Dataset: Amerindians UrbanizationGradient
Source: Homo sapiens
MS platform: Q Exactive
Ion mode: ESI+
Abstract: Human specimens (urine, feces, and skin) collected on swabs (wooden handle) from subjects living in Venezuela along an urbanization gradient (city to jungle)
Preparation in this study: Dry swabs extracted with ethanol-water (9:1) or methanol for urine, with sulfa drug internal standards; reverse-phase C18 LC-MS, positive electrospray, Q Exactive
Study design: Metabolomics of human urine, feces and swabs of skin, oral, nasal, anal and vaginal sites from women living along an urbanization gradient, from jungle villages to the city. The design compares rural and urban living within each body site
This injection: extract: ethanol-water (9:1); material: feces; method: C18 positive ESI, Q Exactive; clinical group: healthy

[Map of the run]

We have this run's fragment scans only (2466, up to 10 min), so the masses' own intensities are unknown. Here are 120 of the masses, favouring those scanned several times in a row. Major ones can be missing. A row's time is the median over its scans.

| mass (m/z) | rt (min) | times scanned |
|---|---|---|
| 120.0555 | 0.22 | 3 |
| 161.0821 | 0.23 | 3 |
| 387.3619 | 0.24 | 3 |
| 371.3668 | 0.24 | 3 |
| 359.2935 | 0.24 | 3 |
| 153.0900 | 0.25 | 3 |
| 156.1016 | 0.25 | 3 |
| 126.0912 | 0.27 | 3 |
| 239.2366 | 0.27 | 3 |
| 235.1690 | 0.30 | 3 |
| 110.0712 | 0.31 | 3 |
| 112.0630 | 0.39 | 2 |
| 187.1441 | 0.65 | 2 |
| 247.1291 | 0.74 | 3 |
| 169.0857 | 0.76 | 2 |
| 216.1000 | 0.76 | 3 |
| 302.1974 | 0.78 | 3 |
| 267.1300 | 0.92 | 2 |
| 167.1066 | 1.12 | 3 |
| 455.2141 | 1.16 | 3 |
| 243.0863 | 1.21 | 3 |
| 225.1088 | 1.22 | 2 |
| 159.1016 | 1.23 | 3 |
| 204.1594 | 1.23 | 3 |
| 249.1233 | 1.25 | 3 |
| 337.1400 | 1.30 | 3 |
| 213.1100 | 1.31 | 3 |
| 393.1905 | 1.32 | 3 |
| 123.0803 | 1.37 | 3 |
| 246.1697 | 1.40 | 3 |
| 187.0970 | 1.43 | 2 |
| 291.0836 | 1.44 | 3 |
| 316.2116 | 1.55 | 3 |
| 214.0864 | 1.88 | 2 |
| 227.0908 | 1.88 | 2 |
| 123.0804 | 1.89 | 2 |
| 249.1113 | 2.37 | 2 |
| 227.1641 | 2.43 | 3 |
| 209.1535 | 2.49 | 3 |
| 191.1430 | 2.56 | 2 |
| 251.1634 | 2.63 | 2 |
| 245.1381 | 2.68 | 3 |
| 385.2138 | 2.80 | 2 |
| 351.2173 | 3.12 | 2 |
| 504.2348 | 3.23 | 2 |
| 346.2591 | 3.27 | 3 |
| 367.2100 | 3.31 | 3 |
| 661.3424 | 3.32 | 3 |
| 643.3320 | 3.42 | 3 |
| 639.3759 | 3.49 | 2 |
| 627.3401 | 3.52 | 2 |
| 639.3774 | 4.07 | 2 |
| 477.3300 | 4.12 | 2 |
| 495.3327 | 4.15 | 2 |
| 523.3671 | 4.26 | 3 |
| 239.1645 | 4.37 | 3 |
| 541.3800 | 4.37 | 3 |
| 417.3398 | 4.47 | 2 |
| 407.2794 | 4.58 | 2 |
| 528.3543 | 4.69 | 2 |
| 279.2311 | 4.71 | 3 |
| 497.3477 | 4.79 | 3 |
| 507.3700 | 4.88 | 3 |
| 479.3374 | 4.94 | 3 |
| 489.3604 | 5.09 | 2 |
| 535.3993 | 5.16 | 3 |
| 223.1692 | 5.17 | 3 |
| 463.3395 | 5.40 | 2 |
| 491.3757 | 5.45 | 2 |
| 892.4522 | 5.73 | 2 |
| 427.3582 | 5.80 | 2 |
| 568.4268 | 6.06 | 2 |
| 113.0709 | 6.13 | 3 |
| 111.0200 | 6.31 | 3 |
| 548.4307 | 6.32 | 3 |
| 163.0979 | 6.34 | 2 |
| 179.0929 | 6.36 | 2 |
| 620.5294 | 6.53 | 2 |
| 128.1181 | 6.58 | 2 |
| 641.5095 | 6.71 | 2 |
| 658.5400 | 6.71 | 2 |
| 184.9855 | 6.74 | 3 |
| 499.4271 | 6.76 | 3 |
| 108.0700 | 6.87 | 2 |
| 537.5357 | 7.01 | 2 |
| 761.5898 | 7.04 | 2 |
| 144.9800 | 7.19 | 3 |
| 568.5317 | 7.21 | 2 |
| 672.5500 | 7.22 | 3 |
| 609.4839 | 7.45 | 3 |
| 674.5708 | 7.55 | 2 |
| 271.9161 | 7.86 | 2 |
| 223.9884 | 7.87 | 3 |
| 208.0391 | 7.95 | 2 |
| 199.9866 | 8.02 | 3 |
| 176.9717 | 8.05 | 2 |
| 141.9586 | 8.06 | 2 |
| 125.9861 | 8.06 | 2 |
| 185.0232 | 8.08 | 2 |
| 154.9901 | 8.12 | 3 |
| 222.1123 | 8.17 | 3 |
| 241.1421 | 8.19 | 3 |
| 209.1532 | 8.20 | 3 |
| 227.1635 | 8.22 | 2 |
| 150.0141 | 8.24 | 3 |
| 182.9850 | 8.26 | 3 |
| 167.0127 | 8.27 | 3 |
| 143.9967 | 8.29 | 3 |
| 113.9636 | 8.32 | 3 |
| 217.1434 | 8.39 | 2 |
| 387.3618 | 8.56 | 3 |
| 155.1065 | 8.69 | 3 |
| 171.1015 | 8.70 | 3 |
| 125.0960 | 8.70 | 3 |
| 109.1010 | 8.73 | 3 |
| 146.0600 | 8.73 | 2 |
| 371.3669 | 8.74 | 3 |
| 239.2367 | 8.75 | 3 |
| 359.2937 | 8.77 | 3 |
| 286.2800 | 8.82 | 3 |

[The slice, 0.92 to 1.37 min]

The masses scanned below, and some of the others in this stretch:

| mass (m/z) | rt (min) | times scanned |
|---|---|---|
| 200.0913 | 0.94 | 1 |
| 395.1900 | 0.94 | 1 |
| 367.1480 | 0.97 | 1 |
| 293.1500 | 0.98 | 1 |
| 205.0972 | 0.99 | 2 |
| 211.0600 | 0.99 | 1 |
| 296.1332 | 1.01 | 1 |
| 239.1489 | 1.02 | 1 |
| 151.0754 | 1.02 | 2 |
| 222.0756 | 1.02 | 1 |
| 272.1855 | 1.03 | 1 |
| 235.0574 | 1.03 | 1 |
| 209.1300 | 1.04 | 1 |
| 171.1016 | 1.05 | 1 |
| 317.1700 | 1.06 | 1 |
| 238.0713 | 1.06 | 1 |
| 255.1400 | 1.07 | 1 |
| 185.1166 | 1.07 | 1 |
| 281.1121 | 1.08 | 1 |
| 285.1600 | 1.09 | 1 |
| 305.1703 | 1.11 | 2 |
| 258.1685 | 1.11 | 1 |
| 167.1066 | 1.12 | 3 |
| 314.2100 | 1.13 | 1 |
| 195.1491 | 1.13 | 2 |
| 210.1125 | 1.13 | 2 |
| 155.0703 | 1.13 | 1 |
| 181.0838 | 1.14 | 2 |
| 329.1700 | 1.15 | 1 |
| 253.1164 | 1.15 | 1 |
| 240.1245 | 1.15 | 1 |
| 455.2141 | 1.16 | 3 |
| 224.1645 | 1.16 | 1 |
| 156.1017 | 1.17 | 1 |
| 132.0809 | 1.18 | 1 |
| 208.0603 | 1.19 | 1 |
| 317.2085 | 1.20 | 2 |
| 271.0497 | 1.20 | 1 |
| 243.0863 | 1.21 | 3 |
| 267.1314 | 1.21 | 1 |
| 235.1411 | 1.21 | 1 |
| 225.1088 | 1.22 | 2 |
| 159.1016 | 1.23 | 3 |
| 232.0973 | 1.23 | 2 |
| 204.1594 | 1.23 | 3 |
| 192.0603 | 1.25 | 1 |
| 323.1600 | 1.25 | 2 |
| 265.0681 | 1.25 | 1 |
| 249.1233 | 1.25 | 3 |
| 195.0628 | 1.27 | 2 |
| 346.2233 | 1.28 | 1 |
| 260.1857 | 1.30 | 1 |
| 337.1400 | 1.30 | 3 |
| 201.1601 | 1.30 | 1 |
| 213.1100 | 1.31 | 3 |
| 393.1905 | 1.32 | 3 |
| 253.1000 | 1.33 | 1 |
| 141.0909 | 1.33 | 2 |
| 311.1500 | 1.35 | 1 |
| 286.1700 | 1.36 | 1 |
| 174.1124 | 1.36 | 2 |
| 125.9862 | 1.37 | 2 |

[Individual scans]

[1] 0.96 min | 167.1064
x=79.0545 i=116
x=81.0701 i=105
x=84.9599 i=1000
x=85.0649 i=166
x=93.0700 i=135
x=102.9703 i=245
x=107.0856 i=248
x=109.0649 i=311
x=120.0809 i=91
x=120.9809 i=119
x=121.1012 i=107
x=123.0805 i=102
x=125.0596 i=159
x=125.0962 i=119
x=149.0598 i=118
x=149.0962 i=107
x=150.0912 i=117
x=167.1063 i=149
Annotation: C10H15O2+; most likely C10H14O2 as [M+H]+. No structure assigned. Estimated probability 0.82.
Peak formulas, by exact mass:
  79.0545 C6H7+ (loss of C4H8O2)
  81.0701 C6H9+ (loss of C4H6O2)
  85.0649 C5H9O+ (loss of C5H6O)
  93.0700 C7H9+ (loss of C3H6O2)
  107.0856 C8H11+ (loss of C2H4O2)
  109.0649 C7H9O+ (loss of C3H6O)
  123.0805 C8H11O+ (loss of C2H4O)
  125.0596 C7H9O2+ (loss of C3H6)
  125.0962 C8H13O+ (loss of C2H2O)
  149.0962 C10H13O+ (loss of H2O)
  167.1063 C10H15O2+ precursor

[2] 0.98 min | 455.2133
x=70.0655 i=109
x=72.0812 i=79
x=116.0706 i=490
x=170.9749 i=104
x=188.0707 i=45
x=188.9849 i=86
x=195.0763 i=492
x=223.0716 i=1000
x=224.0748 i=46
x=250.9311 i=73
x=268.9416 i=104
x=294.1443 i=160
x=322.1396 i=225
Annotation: Best ion formula, uncertain: C20H31N4O8+. The call may need more than this one scan. Estimated probability 0.58.
Possible structures for C20H32N4O9 [M+H-H2O]+ (probability):
  CC(C)C(NC(=O)C1CCCN1C(=O)C(CCC(=O)O)NC(=O)C(N)CCC(=O)O)C(=O)O (in silico) (0.10)
  not listed (0.90)
Peak formulas, by exact mass:
  70.0655 C4H8N+
  72.0812 C4H10N+
  116.0706 C5H10NO2+
  188.0707 C11H10NO2+
  195.0763 C9H11N2O3+
  223.0716 C10H11N2O4+
  294.1443 C14H20N3O4+
  322.1396 C15H20N3O5+

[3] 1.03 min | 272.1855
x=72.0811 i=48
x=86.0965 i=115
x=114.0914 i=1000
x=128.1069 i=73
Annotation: Best ion formula, uncertain: C14H26NO4+. This ion alone may not settle the call. Estimated probability 0.57.
Peak formulas, by exact mass:
  72.0811 C4H10N+
  86.0965 C5H12N+
  114.0914 C6H12NO+
  128.1069 C7H14NO+

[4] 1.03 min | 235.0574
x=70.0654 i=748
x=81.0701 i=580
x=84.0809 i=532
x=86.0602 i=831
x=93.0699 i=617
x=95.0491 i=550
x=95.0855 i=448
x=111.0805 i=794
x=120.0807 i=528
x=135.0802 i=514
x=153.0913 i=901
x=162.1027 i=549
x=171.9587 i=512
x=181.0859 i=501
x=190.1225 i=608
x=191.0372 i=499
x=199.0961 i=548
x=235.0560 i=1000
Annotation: Low-mass fragments fit 95.0855 C7H11+, 93.0699 C7H9+, 86.0602 C4H8NO+, 84.0809 C5H10N+, 81.0701 C6H9+, 70.0654 C4H8N+. Commonly read as 84.0809 (lysine or pipecolate immonium), 70.0654 (proline immonium), though other structures fit. Formula: undetermined. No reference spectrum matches.

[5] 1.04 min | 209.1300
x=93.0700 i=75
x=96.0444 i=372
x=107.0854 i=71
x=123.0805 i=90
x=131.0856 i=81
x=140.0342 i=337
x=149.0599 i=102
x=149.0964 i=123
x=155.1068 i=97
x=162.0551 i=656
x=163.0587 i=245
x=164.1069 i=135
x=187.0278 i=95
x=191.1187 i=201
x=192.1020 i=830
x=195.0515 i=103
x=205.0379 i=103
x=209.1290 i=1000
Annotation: Neutral losses: H2O to 191.1187. Low-mass fragments fit 131.0856 C10H11+, 107.0854 C8H11+, 93.0700 C7H9+. Formula: undetermined. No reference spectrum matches.

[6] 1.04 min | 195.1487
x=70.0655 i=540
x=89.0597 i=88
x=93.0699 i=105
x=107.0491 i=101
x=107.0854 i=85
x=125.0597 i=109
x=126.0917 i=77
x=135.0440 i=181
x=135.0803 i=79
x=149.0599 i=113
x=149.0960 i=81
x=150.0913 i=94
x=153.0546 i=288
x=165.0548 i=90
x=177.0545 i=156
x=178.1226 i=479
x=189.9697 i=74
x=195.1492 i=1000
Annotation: Best ion formula, uncertain: C11H19N2O+. Estimated probability 0.74.
Peak formulas, by exact mass:
  70.0655 C4H8N+
  93.0699 C7H9+
  107.0491 C7H7O+ (loss of C4H12N2)
  107.0854 C8H11+ (loss of C3H8N2O)
  126.0917 C7H12NO+ (loss of C4H7N)
  135.0803 C9H11O+ (loss of C2H8N2)
  149.0960 C10H13O+ (loss of CH6N2)
  150.0913 C9H12NO+ (loss of C2H7N)
  178.1226 C11H16NO+ (loss of NH3)
  195.1492 C11H19N2O+ precursor

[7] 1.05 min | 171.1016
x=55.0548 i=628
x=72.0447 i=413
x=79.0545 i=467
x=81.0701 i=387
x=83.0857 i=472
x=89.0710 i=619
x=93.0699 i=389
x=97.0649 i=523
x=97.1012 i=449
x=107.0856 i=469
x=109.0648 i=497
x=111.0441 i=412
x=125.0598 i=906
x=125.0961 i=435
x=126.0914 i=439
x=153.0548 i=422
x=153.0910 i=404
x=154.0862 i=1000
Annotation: Neutral losses: CH2O2 to 125.0961, C2H6O to 125.0598, CH2O2 + H2O to 107.0856, C2H2O3 to 97.1012. Low-mass fragments fit 107.0856 C8H11+, 97.1012 C7H13+, 93.0699 C7H9+, 83.0857 C6H11+, 81.0701 C6H9+, 79.0545 C6H7+, 55.0548 C4H7+. Formula: undetermined. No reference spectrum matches.

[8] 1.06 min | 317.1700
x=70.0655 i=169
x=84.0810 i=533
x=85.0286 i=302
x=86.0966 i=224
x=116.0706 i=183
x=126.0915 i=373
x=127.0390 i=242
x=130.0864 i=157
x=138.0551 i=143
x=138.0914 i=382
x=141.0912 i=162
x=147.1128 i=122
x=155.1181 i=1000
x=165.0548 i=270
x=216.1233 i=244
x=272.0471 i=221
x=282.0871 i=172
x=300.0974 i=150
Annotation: C14H25N2O6+; most likely C14H24N2O6 as [M+H]+. No structure assigned. Estimated probability 0.77.
Peak formulas, by exact mass:
  70.0655 C4H8N+
  84.0810 C5H10N+
  85.0286 C4H5O2+
  86.0966 C5H12N+
  116.0706 C5H10NO2+
  126.0915 C7H12NO+
  127.0390 C6H7O3+
  130.0864 C6H12NO2+
  138.0551 C7H8NO2+
  138.0914 C8H12NO+
  141.0912 C8H13O2+
  147.1128 C6H15N2O2+
  155.1181 C8H15N2O+
  165.0548 C9H9O3+
  216.1233 C10H18NO4+

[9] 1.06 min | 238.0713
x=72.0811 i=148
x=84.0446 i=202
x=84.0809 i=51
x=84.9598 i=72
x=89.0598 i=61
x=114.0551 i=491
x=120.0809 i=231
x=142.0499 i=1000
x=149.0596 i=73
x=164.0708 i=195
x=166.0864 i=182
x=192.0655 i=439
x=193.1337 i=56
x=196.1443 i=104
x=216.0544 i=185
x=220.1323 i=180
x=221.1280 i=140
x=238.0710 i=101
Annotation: [M+H]+ of C11H11NO5; best candidate, uncertain: O=C(CN1C(=O)CCC1C(=O)O)c1ccco1. Estimated probability 0.54. Class: Carboxylic acids and derivatives.
Possible structures for C11H11NO5 [M+H]+ (probability):
  O=C(CN1C(=O)CCC1C(=O)O)c1ccco1 (0.54)
  not listed (0.46)
Peak formulas, by exact mass:
  84.0446 C4H6NO+
  114.0551 C5H8NO2+
  120.0809 C8H10N+
  142.0499 C6H8NO3+ (loss of C5H4O2)
  149.0596 C9H9O2+ (loss of C2H3NO3)
  164.0708 C9H10NO2+ (loss of C2H2O3)
  166.0864 C9H12NO2+ (loss of C2O3)
  192.0655 C10H10NO3+ (loss of CH2O2)
  238.0710 C11H12NO5+ precursor

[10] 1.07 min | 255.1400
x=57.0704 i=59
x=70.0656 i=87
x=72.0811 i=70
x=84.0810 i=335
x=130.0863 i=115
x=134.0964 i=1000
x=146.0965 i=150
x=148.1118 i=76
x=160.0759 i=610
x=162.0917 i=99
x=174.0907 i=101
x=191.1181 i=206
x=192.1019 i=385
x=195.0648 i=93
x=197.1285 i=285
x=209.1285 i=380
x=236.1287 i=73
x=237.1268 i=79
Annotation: Low-mass fragments fit 57.0704 C4H9+. Formula: undetermined. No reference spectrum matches.

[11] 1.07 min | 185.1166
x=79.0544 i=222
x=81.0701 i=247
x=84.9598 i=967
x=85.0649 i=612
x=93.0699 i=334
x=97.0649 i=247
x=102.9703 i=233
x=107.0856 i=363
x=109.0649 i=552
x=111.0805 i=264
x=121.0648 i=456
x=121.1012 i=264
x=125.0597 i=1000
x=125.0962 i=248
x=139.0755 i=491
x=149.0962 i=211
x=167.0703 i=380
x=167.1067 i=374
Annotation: C10H17O3+; most likely C10H16O3 as [M+H]+. No structure assigned. Estimated probability 0.84.
Peak formulas, by exact mass:
  79.0544 C6H7+
  81.0701 C6H9+
  85.0649 C5H9O+
  93.0699 C7H9+ (loss of C3H8O3)
  97.0649 C6H9O+ (loss of C4H8O2)
  107.0856 C8H11+ (loss of C2H6O3)
  109.0649 C7H9O+ (loss of C3H8O2)
  111.0805 C7H11O+ (loss of C3H6O2)
  121.0648 C8H9O+
  125.0597 C7H9O2+ (loss of C3H8O)
  125.0962 C8H13O+ (loss of C2H4O2)
  139.0755 C8H11O2+ (loss of C2H6O)
  149.0962 C10H13O+ (loss of 2 H2O)
  167.1067 C10H15O2+ (loss of H2O)

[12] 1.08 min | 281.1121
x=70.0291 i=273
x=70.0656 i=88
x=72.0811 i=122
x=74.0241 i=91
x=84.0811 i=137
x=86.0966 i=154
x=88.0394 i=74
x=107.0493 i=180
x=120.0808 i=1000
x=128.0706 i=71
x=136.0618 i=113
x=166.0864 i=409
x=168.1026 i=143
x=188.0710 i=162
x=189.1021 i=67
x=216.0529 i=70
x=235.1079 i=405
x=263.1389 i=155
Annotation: Tentatively Asp-Phe, NC(CC(=O)O)C(=O)NC(Cc1ccccc1)C(=O)O or a related isomer (C13H16N2O5, [M+H]+). Estimated probability 0.61.
Possible structures for C13H16N2O5 [M+H]+ (probability):
  Asp-Phe, NC(CC(=O)O)C(=O)NC(Cc1ccccc1)C(=O)O (0.35)
  H-phe-asp-oh, NC(Cc1ccccc1)C(=O)NC(CC(=O)O)C(=O)O (0.04)
  not listed (0.61)
Peak formulas, by exact mass:
  70.0291 C3H4NO+
  70.0656 C4H8N+
  72.0811 C4H10N+
  74.0241 C2H4NO2+
  84.0811 C5H10N+
  86.0966 C5H12N+
  88.0394 C3H6NO2+
  107.0493 C7H7O+
  120.0808 C8H10N+
  128.0706 C6H10NO2+
  166.0864 C9H12NO2+
  168.1026 C9H14NO2+
  188.0710 C11H10NO2+ (loss of C2H7NO3)
  189.1021 C11H13N2O+ (loss of C2H4O4)
  235.1079 C12H15N2O3+ (loss of CH2O2)

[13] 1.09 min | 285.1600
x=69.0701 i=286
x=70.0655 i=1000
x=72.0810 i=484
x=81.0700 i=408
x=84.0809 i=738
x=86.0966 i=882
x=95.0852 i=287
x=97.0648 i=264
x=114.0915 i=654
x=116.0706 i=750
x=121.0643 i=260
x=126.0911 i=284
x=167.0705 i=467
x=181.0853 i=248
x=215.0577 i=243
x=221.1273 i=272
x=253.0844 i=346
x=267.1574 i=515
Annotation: Low-mass fragments fit 95.0852 C7H11+, 86.0966 C5H12N+, 84.0809 C5H10N+, 81.0700 C6H9+, 72.0810 C4H10N+, 70.0655 C4H8N+, 69.0701 C5H9+. Commonly read as 86.0966 (leucine or isoleucine immonium), 84.0809 (lysine or pipecolate immonium), 70.0655 (proline immonium), though other structures fit. Formula candidates: C17H21N2O2+, score 0.38. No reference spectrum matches.

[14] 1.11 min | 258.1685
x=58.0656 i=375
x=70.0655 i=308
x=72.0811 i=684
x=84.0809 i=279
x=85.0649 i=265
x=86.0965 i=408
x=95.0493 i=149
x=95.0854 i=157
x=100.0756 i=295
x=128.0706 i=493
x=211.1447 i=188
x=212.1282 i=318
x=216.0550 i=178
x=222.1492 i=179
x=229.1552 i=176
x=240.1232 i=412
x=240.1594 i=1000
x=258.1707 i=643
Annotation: Best ion formula, uncertain: C13H24NO4+. A better scan would help confirm this. Estimated probability 0.83.
Peak formulas, by exact mass:
  58.0656 C3H8N+
  70.0655 C4H8N+
  72.0811 C4H10N+
  84.0809 C5H10N+
  85.0649 C5H9O+
  86.0965 C5H12N+
  95.0493 C6H7O+
  95.0854 C7H11+
  100.0756 C5H10NO+
  128.0706 C6H10NO2+
  212.1282 C11H18NO3+ (loss of C2H6O)
  222.1492 C13H20NO2+ (loss of 2 H2O)
  240.1594 C13H22NO3+ (loss of H2O)
  258.1707 C13H24NO4+ precursor

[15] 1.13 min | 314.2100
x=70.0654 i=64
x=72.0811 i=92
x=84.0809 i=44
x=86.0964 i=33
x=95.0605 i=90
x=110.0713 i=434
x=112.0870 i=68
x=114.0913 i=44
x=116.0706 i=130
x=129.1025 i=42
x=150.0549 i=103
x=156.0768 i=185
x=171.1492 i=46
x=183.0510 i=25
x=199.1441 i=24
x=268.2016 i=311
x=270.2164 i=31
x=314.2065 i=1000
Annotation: Low-mass fragments fit 116.0706 C5H10NO2+, 95.0605 C5H7N2+, 86.0964 C5H12N+, 84.0809 C5H10N+, 72.0811 C4H10N+, 70.0654 C4H8N+. Formula: undetermined. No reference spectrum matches.

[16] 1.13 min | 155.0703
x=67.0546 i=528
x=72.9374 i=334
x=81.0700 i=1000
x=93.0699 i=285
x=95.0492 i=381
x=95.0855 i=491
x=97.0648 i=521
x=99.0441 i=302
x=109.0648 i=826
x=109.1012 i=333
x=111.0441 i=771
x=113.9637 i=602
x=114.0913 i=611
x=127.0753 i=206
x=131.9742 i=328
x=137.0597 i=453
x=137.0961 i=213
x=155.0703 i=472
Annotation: Composition C8H11O3+; not identified further. Estimated probability 1.00.
Peak formulas, by exact mass:
  67.0546 C5H7+ (loss of C3H4O3)
  81.0700 C6H9+ (loss of C2H2O3)
  93.0699 C7H9+ (loss of CH2O3)
  95.0492 C6H7O+ (loss of C2H4O2)
  97.0648 C6H9O+ (loss of C2H2O2)
  99.0441 C5H7O2+ (loss of C3H4O)
  109.0648 C7H9O+ (loss of CH2O2)
  111.0441 C6H7O2+ (loss of C2H4O)
  127.0753 C7H11O2+ (loss of CO)
  137.0597 C8H9O2+ (loss of H2O)
  155.0703 C8H11O3+ precursor

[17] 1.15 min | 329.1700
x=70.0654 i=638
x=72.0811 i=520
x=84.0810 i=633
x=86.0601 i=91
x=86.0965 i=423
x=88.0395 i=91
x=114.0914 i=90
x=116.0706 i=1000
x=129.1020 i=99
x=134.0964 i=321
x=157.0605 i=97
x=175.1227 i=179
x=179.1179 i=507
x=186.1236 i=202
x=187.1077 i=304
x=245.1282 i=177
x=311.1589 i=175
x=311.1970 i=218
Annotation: Neutral losses: H2O to 311.1589. Formula candidates: C15H25N2O6+, score 0.89. The first would be C15H24N2O6 as [M+H]+. If C15H25N2O6+: assigned product ions: 311.1589 C15H23N2O5+, 245.1282 C14H17N2O2+, 187.1077 C8H15N2O3+, 179.1179 C10H15N2O+, 175.1227 C11H15N2+, 157.0605 C6H9N2O3+, 134.0964 C9H12N+, 129.1020 C6H13N2O+, 116.0706 C5H10NO2+, 114.0914 C6H12NO+, 88.0395 C3H6NO2+, 86.0965 C5H12N+, 86.0601 C4H8NO+, 84.0810 C5H10N+, 72.0811 C4H10N+, 70.0654 C4H8N+. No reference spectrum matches.

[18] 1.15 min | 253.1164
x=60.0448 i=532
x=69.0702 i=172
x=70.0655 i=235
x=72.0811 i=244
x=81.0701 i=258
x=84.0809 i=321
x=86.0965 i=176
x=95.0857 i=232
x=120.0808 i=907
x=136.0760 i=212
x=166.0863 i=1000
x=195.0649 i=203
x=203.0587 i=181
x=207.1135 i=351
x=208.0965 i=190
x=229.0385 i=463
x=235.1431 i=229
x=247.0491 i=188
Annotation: Tentatively Ser-phe, NC(CO)C(=O)NC(Cc1ccccc1)C(=O)O or a related isomer (C12H16N2O4, [M+H]+). A better scan would help confirm this. Estimated probability 0.61.
Peak formulas, by exact mass:
  60.0448 C2H6NO+
  69.0702 C5H9+
  70.0655 C4H8N+
  72.0811 C4H10N+
  81.0701 C6H9+
  84.0809 C5H10N+
  86.0965 C5H12N+
  95.0857 C7H11+
  120.0808 C8H10N+
  136.0760 C8H10NO+
  166.0863 C9H12NO2+ (loss of C3H5NO2)
  195.0649 C10H11O4+ (loss of C2H6N2)
  203.0587 C11H9NO3+•
  207.1135 C11H15N2O2+ (loss of CH2O2)
  208.0965 C11H14NO3+ (loss of CH3NO)

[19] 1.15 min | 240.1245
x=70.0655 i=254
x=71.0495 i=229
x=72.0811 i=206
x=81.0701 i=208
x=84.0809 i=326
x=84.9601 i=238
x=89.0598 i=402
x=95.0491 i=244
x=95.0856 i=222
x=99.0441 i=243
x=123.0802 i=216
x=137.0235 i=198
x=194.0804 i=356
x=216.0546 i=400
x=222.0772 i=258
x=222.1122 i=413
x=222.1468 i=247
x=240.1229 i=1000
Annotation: Best ion formula, uncertain: C12H18NO4+. A better scan would help confirm this. Estimated probability 0.78.
Peak formulas, by exact mass:
  70.0655 C4H8N+
  71.0495 C4H7O+
  72.0811 C4H10N+
  81.0701 C6H9+
  84.0809 C5H10N+
  89.0598 C4H9O2+
  95.0491 C6H7O+
  95.0856 C7H11+
  99.0441 C5H7O2+
  123.0802 C8H11O+
  137.0235 C7H5O3+
  194.0804 C10H12NO3+ (loss of C2H6O)
  222.1122 C12H16NO3+ (loss of H2O)
  240.1229 C12H18NO4+ precursor

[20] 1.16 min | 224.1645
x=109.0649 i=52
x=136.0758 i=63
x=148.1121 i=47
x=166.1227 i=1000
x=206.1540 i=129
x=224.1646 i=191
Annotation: Composition C13H22NO2+; not identified further. Estimated probability 1.00.
Peak formulas, by exact mass:
  109.0649 C7H9O+
  136.0758 C8H10NO+ (loss of C5H12O)
  148.1121 C10H14N+ (loss of C3H8O2)
  166.1227 C10H16NO+ (loss of C3H6O)
  206.1540 C13H20NO+ (loss of H2O)
  224.1646 C13H22NO2+ precursor

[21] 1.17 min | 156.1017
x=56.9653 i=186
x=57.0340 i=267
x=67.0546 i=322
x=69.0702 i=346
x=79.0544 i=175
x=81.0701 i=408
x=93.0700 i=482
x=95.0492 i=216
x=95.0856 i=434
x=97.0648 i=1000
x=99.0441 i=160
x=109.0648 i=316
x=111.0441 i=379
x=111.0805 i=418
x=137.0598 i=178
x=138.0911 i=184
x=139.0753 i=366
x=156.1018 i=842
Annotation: Composition C8H14NO2+; not identified further. Estimated probability 0.99.
Peak formulas, by exact mass:
  57.0340 C3H5O+ (loss of C5H9NO)
  67.0546 C5H7+ (loss of C3H7NO2)
  69.0702 C5H9+ (loss of C3H5NO2)
  79.0544 C6H7+ (loss of C2H7NO2)
  81.0701 C6H9+ (loss of C2H5NO2)
  93.0700 C7H9+ (loss of CH5NO2)
  95.0492 C6H7O+ (loss of C2H7NO)
  95.0856 C7H11+ (loss of CH3NO2)
  97.0648 C6H9O+ (loss of C2H5NO)
  99.0441 C5H7O2+ (loss of C3H7N)
  109.0648 C7H9O+ (loss of CH5NO)
  111.0441 C6H7O2+ (loss of C2H7N)
  111.0805 C7H11O+ (loss of CH3NO)
  138.0911 C8H12NO+ (loss of H2O)
  139.0753 C8H11O2+ (loss of NH3)
  156.1018 C8H14NO2+ precursor

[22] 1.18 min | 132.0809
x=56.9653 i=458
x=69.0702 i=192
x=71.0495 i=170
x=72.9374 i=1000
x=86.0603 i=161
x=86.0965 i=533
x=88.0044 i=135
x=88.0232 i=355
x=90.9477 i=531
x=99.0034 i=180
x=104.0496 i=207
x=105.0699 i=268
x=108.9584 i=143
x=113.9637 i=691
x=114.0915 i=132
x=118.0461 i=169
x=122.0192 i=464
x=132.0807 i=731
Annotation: Best ion formula, uncertain: C9H10N+. Some main peaks are unassigned, so the spectrum may be mixed.

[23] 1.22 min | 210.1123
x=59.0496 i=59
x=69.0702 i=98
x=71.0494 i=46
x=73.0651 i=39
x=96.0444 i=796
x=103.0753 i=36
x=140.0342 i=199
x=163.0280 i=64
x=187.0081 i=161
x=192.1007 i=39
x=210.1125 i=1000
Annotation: Composition C11H16NO3+; not identified further. Estimated probability 0.98.
Peak formulas, by exact mass:
  59.0496 C3H7O+
  69.0702 C5H9+
  71.0494 C4H7O+
  73.0651 C4H9O+
  96.0444 C5H6NO+
  103.0753 C5H11O2+
  140.0342 C6H6NO3+ (loss of C5H10)
  210.1125 C11H16NO3+ precursor

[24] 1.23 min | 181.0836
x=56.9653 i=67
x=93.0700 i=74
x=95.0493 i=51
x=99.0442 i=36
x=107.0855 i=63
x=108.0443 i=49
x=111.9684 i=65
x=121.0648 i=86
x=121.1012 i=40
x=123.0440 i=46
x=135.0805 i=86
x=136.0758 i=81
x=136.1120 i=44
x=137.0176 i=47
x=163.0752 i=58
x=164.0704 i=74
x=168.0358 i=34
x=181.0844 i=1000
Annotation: Formula: undetermined. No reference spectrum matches.

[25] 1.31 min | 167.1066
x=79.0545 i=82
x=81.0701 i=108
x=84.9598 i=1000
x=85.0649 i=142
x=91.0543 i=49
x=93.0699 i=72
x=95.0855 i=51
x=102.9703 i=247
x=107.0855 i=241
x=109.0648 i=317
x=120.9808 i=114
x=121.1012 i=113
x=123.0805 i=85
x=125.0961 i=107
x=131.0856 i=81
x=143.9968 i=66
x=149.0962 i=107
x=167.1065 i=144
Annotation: This mass peaks at the same time as that of scan 11, and the two masses fit one molecule, C10H16O3, as [M+H]+ there and [M+H-H2O]+ here. The ion is then C10H15O2+.

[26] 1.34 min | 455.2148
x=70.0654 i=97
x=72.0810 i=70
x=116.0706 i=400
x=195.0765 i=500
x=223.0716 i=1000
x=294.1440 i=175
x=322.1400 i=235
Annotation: Best ion formula, uncertain: C20H31N4O8+. The call may need more than this one scan. Estimated probability 0.59.
Peak formulas, by exact mass:
  70.0654 C4H8N+
  72.0810 C4H10N+
  116.0706 C5H10NO2+
  195.0765 C9H11N2O3+
  223.0716 C10H11N2O4+
  294.1440 C14H20N3O4+
  322.1400 C15H20N3O5+

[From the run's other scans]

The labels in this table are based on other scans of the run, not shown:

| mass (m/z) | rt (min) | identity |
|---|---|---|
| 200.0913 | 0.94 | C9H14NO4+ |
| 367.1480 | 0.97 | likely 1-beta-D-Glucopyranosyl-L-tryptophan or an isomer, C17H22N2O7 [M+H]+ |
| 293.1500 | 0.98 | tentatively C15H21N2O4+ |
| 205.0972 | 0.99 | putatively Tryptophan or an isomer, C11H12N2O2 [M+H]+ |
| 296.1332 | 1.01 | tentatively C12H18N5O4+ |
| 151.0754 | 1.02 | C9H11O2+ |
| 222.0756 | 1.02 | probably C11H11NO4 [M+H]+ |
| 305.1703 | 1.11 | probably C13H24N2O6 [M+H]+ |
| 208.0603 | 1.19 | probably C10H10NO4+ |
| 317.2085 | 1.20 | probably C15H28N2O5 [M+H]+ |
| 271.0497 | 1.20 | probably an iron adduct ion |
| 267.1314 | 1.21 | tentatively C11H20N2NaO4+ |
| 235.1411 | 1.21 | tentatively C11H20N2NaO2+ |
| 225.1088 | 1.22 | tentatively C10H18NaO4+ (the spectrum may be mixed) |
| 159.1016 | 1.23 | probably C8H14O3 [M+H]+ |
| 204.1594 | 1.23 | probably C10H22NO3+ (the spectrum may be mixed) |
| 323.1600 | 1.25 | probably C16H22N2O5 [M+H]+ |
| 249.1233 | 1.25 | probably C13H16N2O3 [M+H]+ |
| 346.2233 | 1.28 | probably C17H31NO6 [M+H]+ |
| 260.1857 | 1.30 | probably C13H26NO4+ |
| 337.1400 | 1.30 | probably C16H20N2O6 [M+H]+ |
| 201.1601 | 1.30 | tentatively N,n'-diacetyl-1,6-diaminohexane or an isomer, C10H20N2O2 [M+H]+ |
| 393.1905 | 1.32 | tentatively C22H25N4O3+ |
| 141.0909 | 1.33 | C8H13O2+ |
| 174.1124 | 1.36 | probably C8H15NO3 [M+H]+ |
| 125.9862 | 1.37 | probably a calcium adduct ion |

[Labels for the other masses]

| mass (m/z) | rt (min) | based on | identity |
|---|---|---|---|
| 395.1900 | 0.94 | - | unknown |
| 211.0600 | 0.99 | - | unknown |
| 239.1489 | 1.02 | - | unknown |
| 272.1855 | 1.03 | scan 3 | tentatively C14H26NO4+ |
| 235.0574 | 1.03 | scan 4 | unknown |
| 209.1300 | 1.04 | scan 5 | unknown |
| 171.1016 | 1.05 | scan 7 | unknown |
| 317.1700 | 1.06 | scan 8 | probably C14H24N2O6 [M+H]+ |
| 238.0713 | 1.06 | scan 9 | tentatively O=C(CN1C(=O)CCC1C(=O)O)c1ccco1, C11H11NO5 [M+H]+ |
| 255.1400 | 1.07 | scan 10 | unknown |
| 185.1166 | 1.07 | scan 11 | probably C10H16O3 [M+H]+ |
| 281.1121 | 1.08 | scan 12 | tentatively Asp-Phe or an isomer, C13H16N2O5 [M+H]+ |
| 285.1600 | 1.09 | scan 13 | unknown |
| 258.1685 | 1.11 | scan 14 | tentatively C13H24NO4+ |
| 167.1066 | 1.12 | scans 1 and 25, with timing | probably [M+H-H2O]+ of the molecule that gives 185.1166 (C10H16O3) |
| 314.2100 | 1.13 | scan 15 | unknown |
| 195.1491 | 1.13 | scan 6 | tentatively C11H19N2O+ |
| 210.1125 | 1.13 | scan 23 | C11H16NO3+ |
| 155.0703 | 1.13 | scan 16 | C8H11O3+ |
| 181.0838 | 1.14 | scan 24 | unknown |
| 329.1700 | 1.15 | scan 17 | unknown |
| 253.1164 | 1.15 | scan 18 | tentatively Ser-phe or an isomer, C12H16N2O4 [M+H]+ |
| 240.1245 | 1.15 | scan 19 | tentatively C12H18NO4+ |
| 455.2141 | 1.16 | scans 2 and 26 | tentatively C20H31N4O8+ |
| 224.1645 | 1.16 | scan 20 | C13H22NO2+ |
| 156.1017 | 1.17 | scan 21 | C8H14NO2+ |
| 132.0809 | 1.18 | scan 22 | tentatively C9H10N+ (the spectrum may be mixed) |
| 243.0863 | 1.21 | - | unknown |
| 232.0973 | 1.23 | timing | probably [M+H-NH3]+ of the molecule that gives 249.1233 (C13H16N2O3) |
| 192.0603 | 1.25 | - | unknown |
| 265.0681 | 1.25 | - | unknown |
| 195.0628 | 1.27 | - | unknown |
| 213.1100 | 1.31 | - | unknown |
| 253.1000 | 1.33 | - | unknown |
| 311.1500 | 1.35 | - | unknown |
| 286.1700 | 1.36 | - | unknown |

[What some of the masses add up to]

- At 1.07 min, 2 masses probably come from one molecule, C10H16O3: 185.1166 [M+H]+ and 167.1066 [M+H-H2O]+.
- At 1.25 min, 2 masses probably come from one molecule, C13H16N2O3: 249.1233 [M+H]+ and 232.0973 [M+H-NH3]+.